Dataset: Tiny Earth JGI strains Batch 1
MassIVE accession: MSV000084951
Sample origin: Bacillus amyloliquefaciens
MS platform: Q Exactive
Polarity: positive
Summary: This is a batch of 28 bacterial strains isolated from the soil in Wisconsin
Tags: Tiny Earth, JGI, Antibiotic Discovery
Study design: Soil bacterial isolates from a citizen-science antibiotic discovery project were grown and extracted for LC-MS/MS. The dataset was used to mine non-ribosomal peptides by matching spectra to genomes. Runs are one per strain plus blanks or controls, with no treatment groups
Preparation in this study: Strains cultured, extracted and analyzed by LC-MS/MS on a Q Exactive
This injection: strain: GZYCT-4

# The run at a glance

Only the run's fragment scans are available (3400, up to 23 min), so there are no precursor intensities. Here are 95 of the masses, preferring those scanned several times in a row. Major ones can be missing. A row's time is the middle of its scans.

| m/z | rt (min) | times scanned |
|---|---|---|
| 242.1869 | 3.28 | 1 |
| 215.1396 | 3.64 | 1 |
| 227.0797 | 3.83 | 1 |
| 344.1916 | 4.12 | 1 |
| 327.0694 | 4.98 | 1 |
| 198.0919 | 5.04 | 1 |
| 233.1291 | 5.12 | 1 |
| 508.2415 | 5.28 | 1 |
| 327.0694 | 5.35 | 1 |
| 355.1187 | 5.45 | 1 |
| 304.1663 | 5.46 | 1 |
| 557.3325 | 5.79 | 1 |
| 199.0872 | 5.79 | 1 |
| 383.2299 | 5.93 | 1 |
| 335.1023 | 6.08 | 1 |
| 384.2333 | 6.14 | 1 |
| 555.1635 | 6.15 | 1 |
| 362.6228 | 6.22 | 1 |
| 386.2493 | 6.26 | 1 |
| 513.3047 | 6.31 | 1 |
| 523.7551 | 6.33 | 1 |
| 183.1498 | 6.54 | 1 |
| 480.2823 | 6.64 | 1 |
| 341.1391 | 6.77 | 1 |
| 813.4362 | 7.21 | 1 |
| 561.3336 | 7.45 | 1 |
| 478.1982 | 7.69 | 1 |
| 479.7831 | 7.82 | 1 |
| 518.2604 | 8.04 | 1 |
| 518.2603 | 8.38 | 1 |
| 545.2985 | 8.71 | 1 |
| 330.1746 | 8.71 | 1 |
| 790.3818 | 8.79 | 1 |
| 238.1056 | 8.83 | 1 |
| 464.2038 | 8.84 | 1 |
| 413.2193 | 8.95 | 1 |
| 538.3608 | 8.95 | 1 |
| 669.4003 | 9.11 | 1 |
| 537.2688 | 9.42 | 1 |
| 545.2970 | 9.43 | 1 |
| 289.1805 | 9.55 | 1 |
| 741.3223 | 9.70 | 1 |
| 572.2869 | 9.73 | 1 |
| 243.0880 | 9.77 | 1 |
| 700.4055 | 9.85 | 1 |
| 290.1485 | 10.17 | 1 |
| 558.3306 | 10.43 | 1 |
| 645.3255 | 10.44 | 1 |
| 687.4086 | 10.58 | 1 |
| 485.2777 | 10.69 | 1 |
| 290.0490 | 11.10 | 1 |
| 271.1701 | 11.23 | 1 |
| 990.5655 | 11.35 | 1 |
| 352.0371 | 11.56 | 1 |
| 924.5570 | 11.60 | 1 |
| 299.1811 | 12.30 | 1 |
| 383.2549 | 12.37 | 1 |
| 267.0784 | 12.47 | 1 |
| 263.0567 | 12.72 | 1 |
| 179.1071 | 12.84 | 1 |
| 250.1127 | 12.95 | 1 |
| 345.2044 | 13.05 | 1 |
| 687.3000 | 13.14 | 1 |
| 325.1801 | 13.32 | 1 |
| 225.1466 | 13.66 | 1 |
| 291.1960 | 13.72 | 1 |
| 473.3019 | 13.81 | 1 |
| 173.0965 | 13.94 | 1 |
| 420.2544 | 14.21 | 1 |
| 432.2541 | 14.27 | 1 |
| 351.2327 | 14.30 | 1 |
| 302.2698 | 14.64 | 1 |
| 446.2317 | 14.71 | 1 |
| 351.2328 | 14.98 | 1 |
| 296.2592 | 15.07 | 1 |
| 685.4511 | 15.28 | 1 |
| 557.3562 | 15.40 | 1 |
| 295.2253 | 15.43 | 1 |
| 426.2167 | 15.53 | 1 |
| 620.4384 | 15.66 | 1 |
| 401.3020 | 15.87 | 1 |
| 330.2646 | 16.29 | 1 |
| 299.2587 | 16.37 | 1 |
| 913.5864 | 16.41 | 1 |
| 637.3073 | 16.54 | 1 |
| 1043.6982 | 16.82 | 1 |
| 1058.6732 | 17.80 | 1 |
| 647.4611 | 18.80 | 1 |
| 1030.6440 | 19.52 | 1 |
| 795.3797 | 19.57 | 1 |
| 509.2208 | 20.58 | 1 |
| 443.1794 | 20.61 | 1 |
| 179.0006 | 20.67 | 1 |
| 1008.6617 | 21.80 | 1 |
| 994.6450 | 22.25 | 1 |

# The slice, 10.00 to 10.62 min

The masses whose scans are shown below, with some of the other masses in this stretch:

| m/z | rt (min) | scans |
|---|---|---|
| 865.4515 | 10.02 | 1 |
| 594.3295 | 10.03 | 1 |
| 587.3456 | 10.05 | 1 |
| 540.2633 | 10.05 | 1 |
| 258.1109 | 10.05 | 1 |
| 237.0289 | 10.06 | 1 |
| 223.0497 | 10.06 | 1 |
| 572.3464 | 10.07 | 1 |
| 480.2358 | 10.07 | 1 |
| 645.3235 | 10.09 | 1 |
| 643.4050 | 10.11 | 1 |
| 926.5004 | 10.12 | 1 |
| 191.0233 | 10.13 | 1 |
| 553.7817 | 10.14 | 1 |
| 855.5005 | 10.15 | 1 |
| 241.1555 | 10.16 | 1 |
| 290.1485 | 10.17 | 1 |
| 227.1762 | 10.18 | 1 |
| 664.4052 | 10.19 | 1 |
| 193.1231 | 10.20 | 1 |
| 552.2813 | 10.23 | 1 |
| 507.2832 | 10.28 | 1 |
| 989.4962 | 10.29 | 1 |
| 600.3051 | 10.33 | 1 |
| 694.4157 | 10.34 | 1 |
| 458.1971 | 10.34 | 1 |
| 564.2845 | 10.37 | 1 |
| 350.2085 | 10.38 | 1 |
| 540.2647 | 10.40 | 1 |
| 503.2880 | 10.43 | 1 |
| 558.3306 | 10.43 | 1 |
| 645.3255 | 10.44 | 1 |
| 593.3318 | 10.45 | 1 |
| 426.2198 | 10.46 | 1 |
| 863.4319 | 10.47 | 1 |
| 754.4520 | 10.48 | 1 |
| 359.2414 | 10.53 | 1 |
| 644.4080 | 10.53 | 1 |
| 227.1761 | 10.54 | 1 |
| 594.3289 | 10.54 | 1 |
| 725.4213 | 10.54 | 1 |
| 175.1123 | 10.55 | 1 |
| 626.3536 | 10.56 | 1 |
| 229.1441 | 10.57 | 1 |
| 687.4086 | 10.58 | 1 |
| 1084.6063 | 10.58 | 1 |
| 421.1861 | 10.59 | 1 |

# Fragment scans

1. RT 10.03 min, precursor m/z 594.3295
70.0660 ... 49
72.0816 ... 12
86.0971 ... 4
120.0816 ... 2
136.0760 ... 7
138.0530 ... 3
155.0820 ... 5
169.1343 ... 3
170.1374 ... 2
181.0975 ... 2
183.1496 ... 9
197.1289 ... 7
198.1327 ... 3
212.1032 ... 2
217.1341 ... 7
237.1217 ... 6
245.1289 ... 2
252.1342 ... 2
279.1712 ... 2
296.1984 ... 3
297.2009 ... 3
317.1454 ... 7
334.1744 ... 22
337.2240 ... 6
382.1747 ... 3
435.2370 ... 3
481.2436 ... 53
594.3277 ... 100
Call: Tentative composition C30H45N5NaO6+.
Fragment ions:
70.0660 C4H8N+
72.0816 C4H10N+
86.0971 C5H12N+
120.0816 C8H10N+
136.0760 C8H10NO+
138.0530 C5H9NNaO2+
155.0820 C7H11N2O2+
169.1343 C9H17N2O+
181.0975 C9H13N2O2+
183.1496 C10H19N2O+
197.1289 C10H17N2O2+
212.1032 C9H14N3O3+
217.1341 C13H17N2O+
237.1217 C10H18N2NaO3+
279.1712 C15H23N2O3+
296.1984 C15H26N3O3+
317.1454 C10H22N4NaO6+
337.2240 C17H29N4O3+
481.2436 C24H34N4NaO5+
594.3277 C30H45N5NaO6+ (precursor)

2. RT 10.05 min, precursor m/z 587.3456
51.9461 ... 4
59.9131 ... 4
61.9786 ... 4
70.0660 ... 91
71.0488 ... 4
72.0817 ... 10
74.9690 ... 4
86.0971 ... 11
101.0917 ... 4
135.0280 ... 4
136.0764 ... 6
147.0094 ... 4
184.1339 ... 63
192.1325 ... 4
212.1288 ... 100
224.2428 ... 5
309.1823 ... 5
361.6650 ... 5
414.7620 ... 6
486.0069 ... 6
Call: Ion C31H47N4O7+, likely [M+H]+ of C31H46N4O7; structure open.
Fragment ions:
70.0660 C4H8N+
71.0488 C4H7O+
72.0817 C4H10N+
86.0971 C5H12N+
136.0764 C8H10NO+
184.1339 C10H18NO2+
212.1288 C11H18NO3+
309.1823 C16H25N2O4+

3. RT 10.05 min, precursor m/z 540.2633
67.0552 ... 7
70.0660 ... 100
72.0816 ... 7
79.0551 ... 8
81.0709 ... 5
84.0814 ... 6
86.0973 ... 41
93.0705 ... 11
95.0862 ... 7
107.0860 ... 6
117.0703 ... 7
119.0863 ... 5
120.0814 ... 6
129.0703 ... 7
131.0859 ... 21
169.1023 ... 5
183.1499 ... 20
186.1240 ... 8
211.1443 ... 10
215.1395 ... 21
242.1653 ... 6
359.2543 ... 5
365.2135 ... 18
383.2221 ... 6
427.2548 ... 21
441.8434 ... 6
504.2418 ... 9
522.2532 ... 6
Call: Tentative composition C27H42NO8S+. This ion alone may not settle the call.
Fragment ions:
67.0552 C5H7+
70.0660 C4H8N+
72.0816 C4H10N+
79.0551 C6H7+
81.0709 C6H9+
84.0814 C5H10N+
86.0973 C5H12N+
93.0705 C7H9+
95.0862 C7H11+
107.0860 C8H11+
117.0703 C9H9+
119.0863 C9H11+
120.0814 C8H10N+
129.0703 C10H9+
131.0859 C10H11+
169.1023 C13H13+
365.2135 C24H29O3+
383.2221 C24H31O4+
427.2548 C26H37NO2S+•
522.2532 C27H40NO7S+

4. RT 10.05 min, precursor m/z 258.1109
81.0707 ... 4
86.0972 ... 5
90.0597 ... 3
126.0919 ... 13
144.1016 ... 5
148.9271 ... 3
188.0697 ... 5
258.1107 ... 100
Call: Likely Phe-C4:0, CCCC(=O)NC(Cc1ccccc1)C(=O)O or a close isomer (C13H17NO3, [M+Na]+). Likely class: Carboxylic acids and derivatives. This ion alone may not settle the call.
Fragment ions:
81.0707 C6H9+
86.0972 C5H12N+
126.0919 C7H12NO+
144.1016 C7H14NO2+
188.0697 C9H11NNaO2+
258.1107 C13H17NNaO3+ (precursor)

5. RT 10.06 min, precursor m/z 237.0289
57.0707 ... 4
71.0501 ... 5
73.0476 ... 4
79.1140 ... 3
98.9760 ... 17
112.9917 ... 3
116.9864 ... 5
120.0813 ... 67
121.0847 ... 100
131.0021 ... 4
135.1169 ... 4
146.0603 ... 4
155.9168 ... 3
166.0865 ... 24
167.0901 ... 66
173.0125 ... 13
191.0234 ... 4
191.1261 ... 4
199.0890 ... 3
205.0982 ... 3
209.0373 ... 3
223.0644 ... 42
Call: Precursor loses CH2O2 + H2O to 173.0125.

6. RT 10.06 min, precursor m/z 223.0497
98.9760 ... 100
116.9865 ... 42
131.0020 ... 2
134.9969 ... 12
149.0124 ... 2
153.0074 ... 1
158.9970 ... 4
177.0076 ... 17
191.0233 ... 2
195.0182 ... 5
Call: Reads as calcium adduct ion (CaC6H15O6+).

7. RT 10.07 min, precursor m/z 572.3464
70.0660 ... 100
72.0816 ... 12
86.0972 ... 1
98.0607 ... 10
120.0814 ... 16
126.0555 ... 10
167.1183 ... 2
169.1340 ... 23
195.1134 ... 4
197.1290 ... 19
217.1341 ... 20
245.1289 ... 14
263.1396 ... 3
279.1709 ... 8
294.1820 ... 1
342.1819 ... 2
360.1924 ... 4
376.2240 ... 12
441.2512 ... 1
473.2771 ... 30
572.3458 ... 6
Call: Tentatively CC(C)CC(NC(=O)C(Cc1ccccc1)NC(=O)C1CCCN1C(=O)C1CCCN1C(=O)C(N)C(C)C)C(=O)O or a related isomer (C30H45N5O6, [M+H]+).
Fragment ions:
70.0660 C4H8N+
72.0816 C4H10N+
98.0607 C5H8NO+
120.0814 C8H10N+
126.0555 C6H8NO2+
169.1340 C9H17N2O+
197.1290 C10H17N2O2+
217.1341 C13H17N2O+
245.1289 C14H17N2O2+
279.1709 C15H23N2O3+
360.1924 C19H26N3O4+
376.2240 C20H30N3O4+
473.2771 C25H37N4O5+
572.3458 C30H46N5O6+ (precursor)

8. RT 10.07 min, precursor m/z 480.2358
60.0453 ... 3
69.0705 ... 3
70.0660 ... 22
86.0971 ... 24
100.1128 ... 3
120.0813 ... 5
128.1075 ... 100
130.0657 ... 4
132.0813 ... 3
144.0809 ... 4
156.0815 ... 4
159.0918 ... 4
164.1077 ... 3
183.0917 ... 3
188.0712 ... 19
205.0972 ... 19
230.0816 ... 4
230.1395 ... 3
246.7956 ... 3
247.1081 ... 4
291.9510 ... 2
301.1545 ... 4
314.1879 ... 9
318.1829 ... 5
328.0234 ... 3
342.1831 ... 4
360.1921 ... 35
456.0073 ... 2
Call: By mass alone: 128.1075 C7H14NO+, 120.0813 C8H10N+, 86.0971 C5H12N+.

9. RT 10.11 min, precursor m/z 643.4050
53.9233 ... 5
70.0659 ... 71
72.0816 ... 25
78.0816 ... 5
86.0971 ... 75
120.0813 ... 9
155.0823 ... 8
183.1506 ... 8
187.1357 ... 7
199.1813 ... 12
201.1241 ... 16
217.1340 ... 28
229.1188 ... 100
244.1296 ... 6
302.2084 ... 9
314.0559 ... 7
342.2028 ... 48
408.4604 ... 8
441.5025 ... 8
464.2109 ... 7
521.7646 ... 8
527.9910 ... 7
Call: By mass alone: 155.0823 C7H11N2O2+, 120.0813 C8H10N+, 86.0971 C5H12N+.

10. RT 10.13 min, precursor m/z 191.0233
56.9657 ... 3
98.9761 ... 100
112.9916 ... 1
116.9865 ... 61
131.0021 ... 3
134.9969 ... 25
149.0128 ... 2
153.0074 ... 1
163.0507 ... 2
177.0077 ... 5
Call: Reads as calcium adduct ion (CaC5H11O5+).

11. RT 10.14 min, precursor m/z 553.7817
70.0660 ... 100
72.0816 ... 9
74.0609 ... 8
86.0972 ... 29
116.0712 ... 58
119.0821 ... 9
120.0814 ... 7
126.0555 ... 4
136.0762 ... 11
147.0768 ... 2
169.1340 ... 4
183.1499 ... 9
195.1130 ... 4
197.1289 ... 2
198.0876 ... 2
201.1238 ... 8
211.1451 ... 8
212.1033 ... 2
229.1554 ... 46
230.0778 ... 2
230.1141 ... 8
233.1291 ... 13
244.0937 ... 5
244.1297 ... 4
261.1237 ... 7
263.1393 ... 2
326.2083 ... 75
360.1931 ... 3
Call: By mass alone: 136.0762 C8H10NO+, 120.0814 C8H10N+, 119.0821 C4H11N2O2+, 116.0712 C5H10NO2+, 86.0972 C5H12N+.

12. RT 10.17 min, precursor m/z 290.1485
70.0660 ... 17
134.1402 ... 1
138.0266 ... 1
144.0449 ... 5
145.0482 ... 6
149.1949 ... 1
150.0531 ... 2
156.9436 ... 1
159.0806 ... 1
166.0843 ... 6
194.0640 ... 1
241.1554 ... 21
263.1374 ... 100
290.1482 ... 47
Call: Ion C13H21N3NaO3+, likely [M+Na]+ of C13H21N3O3; structure open.
Fragment ions:
70.0660 C4H8N+
144.0449 C9H6NO+
166.0843 C7H13NNaO2+
241.1554 C12H21N2O3+
263.1374 C12H20N2NaO3+
290.1482 C13H21N3NaO3+ (precursor)

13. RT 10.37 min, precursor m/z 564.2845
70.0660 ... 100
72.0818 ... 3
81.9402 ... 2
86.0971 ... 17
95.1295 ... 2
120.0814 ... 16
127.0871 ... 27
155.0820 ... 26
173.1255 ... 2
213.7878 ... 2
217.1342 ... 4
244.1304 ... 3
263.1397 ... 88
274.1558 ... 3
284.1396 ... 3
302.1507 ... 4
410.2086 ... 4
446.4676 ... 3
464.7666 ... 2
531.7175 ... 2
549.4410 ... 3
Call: Ion C30H38N5O6+, likely [M+H]+ of C30H37N5O6; structure open.
Possible structures for C30H37N5O6 [M+H]+ (probability):
NCC(=O)N1CCCC1C(=O)NC(Cc1ccccc1)C(=O)N1CCCC1C(=O)NC(Cc1ccccc1)C(=O)O (in silico) (0.22)
something else (0.78)
Fragment ions:
70.0660 C4H8N+
86.0971 C5H12N+
120.0814 C8H10N+
127.0871 C6H11N2O+
155.0820 C7H11N2O2+
217.1342 C13H17N2O+
263.1397 C14H19N2O3+

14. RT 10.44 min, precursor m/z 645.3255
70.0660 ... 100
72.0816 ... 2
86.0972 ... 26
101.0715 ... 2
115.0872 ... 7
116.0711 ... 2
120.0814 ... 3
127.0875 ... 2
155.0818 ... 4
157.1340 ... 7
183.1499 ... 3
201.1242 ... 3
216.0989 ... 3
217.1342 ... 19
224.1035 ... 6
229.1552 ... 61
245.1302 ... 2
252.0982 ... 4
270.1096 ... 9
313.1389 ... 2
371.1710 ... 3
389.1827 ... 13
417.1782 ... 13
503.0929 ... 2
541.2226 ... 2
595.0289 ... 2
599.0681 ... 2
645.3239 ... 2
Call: Ion C31H45N6O9+, likely [M+H]+ of C31H44N6O9; structure open.
Fragment ions:
70.0660 C4H8N+
86.0972 C5H12N+
115.0872 C5H11N2O+
157.1340 C8H17N2O+
217.1342 C13H17N2O+
224.1035 C10H14N3O3+
229.1552 C11H21N2O3+
270.1096 C11H16N3O5+
417.1782 C20H25N4O6+
645.3239 C31H45N6O9+ (precursor)

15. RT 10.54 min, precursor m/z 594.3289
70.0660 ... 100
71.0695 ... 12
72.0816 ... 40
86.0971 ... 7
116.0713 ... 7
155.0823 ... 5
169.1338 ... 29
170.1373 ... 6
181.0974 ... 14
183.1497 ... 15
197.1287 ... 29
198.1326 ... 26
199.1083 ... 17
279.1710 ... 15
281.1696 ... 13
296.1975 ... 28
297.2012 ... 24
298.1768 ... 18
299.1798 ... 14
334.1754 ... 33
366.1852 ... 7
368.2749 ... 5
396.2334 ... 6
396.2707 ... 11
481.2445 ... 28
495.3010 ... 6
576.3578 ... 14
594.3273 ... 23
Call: Tentative composition C30H45N5NaO6+. This ion alone may not settle the call.
Fragment ions:
70.0660 C4H8N+
72.0816 C4H10N+
86.0971 C5H12N+
116.0713 C5H10NO2+
155.0823 C7H11N2O2+
169.1338 C9H17N2O+
181.0974 C9H13N2O2+
183.1497 C10H19N2O+
197.1287 C10H17N2O2+
198.1326 C6H17N5NaO+
199.1083 C9H15N2O3+
279.1710 C15H23N2O3+
296.1975 C15H26N3O3+
298.1768 C14H24N3O4+
299.1798 C23H23+
334.1754 C15H25N3NaO4+
396.2334 C28H30NO+
481.2445 C24H34N4NaO5+
594.3273 C30H45N5NaO6+ (precursor)

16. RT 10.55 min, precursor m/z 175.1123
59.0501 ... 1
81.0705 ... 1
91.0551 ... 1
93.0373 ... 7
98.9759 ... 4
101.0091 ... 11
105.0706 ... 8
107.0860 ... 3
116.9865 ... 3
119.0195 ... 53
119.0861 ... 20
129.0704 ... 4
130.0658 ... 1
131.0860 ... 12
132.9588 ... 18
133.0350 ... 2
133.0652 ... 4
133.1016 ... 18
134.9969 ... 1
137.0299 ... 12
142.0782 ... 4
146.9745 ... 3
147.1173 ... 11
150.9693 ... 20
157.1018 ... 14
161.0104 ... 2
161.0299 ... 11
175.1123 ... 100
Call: The ion is C12H15O+.

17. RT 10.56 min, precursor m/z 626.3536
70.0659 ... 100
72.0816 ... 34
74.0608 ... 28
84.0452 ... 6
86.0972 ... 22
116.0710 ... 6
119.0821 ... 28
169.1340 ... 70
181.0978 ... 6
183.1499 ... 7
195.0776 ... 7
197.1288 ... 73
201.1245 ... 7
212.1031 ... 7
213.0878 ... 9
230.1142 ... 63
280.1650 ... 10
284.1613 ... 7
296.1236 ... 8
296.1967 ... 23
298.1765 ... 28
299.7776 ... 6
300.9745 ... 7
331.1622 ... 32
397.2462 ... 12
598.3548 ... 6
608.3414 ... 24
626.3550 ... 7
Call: By mass alone: 169.1340 C9H17N2O+, 119.0821 C4H11N2O2+, 116.0710 C5H10NO2+, 86.0972 C5H12N+, 84.0452 C4H6NO+, 74.0608 C3H8NO+.

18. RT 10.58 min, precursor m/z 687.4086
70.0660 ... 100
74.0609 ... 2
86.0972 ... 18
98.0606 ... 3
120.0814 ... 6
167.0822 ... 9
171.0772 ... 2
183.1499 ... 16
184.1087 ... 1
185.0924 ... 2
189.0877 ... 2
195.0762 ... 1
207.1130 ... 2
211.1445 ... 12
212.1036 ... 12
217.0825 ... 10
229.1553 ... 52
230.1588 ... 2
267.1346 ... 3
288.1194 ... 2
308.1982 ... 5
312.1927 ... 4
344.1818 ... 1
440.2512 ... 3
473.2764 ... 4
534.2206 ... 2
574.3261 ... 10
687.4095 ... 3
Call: Ion C35H55N6O8+, likely [M+H]+ of C35H54N6O8; structure open.
Fragment ions:
70.0660 C4H8N+
86.0972 C5H12N+
120.0814 C8H10N+
167.0822 C8H11N2O2+
183.1499 C10H19N2O+
211.1445 C11H19N2O2+
212.1036 C9H14N3O3+
217.0825 C8H13N2O5+
229.1553 C11H21N2O3+
308.1982 C16H26N3O3+
574.3261 C29H44N5O7+
687.4095 C35H55N6O8+ (precursor)

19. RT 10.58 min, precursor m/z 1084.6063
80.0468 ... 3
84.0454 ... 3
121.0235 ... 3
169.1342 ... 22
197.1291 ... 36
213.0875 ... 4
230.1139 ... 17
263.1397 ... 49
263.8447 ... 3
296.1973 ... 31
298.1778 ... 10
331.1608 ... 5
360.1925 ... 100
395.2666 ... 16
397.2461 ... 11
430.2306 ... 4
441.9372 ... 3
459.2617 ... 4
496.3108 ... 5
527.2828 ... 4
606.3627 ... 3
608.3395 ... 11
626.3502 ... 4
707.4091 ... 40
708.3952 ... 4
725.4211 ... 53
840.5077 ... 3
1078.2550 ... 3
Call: Tentatively CC(C)C(NC(=O)C(NC(=O)C1CCCN1C(=O)C(NC(=O)C(CCC(N)=O)NC(=O)C(N)C(C)O)C(C)O)C(C)C)C(=O)NC(C(=O)N1CCCC1C(=O)N1CCCC1C(=O)NC(Cc1ccccc1)C(=O)O)C(C)C or a related isomer (C52H81N11O14, [M+H]+).
Possible structures for C52H81N11O14 [M+H]+ (probability):
CC(C)C(NC(=O)C(NC(=O)C1CCCN1C(=O)C(NC(=O)C(CCC(N)=O)NC(=O)C(N)C(C)O)C(C)O)C(C)C)C(=O)NC(C(=O)N1CCCC1C(=O)N1CCCC1C(=O)NC(Cc1ccccc1)C(=O)O)C(C)C (0.35)
something else (0.65)
Fragment ions:
169.1342 C9H17N2O+
197.1291 C10H17N2O2+
230.1139 C9H16N3O4+
263.1397 C14H19N2O3+
296.1973 C15H26N3O3+
360.1925 C19H26N3O4+
397.2461 C19H33N4O5+
496.3108 C19H42N7O8+

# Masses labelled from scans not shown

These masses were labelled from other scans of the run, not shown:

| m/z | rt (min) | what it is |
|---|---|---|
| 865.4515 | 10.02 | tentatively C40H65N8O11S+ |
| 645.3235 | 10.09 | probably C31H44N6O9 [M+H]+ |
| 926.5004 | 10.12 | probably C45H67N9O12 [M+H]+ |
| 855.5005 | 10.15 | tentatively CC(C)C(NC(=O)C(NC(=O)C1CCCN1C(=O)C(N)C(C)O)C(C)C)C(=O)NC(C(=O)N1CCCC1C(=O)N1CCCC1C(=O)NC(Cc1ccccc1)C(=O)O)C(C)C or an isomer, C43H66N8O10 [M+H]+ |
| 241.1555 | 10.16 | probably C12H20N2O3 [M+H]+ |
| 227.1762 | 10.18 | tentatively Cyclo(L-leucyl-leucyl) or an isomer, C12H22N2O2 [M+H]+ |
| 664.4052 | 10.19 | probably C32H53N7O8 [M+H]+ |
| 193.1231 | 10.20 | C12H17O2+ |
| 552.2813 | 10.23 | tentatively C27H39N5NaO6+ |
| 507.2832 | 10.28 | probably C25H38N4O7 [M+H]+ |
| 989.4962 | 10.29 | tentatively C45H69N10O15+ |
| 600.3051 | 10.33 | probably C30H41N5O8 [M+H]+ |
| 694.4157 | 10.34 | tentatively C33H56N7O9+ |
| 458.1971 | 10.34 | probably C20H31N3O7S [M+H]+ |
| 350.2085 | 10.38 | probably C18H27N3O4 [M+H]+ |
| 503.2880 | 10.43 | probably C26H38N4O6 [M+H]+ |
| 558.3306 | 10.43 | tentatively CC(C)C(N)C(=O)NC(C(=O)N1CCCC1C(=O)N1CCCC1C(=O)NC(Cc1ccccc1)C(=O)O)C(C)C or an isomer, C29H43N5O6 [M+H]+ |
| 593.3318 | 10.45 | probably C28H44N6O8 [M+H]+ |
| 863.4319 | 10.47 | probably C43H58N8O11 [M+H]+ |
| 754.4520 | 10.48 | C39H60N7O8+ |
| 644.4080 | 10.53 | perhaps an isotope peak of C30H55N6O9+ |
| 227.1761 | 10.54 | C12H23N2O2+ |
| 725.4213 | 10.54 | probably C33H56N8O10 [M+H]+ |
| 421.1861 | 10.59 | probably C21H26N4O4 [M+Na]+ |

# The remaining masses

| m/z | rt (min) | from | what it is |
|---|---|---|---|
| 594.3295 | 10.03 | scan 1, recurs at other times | tentatively C30H45N5NaO6+ (perhaps background, or a peak's tail) |
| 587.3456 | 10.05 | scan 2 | probably C31H46N4O7 [M+H]+ |
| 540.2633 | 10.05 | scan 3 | tentatively C27H42NO8S+ |
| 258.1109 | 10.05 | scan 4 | likely Phe-C4:0 or an isomer, C13H17NO3 [M+Na]+ |
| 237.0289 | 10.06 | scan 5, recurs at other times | unlabelled (perhaps background, or a peak's tail) |
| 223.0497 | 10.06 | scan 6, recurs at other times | probably a calcium adduct ion (perhaps background, or a peak's tail) |
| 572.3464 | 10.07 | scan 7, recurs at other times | tentatively CC(C)CC(NC(=O)C(Cc1ccccc1)NC(=O)C1CCCN1C(=O)C1CCCN1C(=O)C(N)C(C)C)C(=O)O or an isomer, C30H45N5O6 [M+H]+ (perhaps background, or a peak's tail) |
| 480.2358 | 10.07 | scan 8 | unlabelled |
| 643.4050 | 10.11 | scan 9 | unlabelled |
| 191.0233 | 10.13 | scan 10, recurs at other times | probably a calcium adduct ion (perhaps background, or a peak's tail) |
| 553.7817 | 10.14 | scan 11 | unlabelled |
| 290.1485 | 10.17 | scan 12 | probably C13H21N3O3 [M+Na]+ |
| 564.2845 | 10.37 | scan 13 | probably C30H37N5O6 [M+H]+ |
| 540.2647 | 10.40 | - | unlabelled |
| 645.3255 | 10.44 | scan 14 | probably C31H44N6O9 [M+H]+ |
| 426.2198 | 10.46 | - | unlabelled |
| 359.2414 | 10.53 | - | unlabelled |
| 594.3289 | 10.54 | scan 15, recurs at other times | tentatively C30H45N5NaO6+ (perhaps background, or a peak's tail) |
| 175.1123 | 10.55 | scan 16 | probably C12H15O+ |
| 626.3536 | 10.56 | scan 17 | unlabelled |
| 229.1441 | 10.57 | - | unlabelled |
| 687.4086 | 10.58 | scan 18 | probably C35H54N6O8 [M+H]+ |
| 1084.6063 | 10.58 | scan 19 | tentatively CC(C)C(NC(=O)C(NC(=O)C1CCCN1C(=O)C(NC(=O)C(CCC(N)=O)NC(=O)C(N)C(C)O)C(C)O)C(C)C)C(=O)NC(C(=O)N1CCCC1C(=O)N1CCCC1C(=O)NC(Cc1ccccc1)C(=O)O)C(C)C or an isomer, C52H81N11O14 [M+H]+ |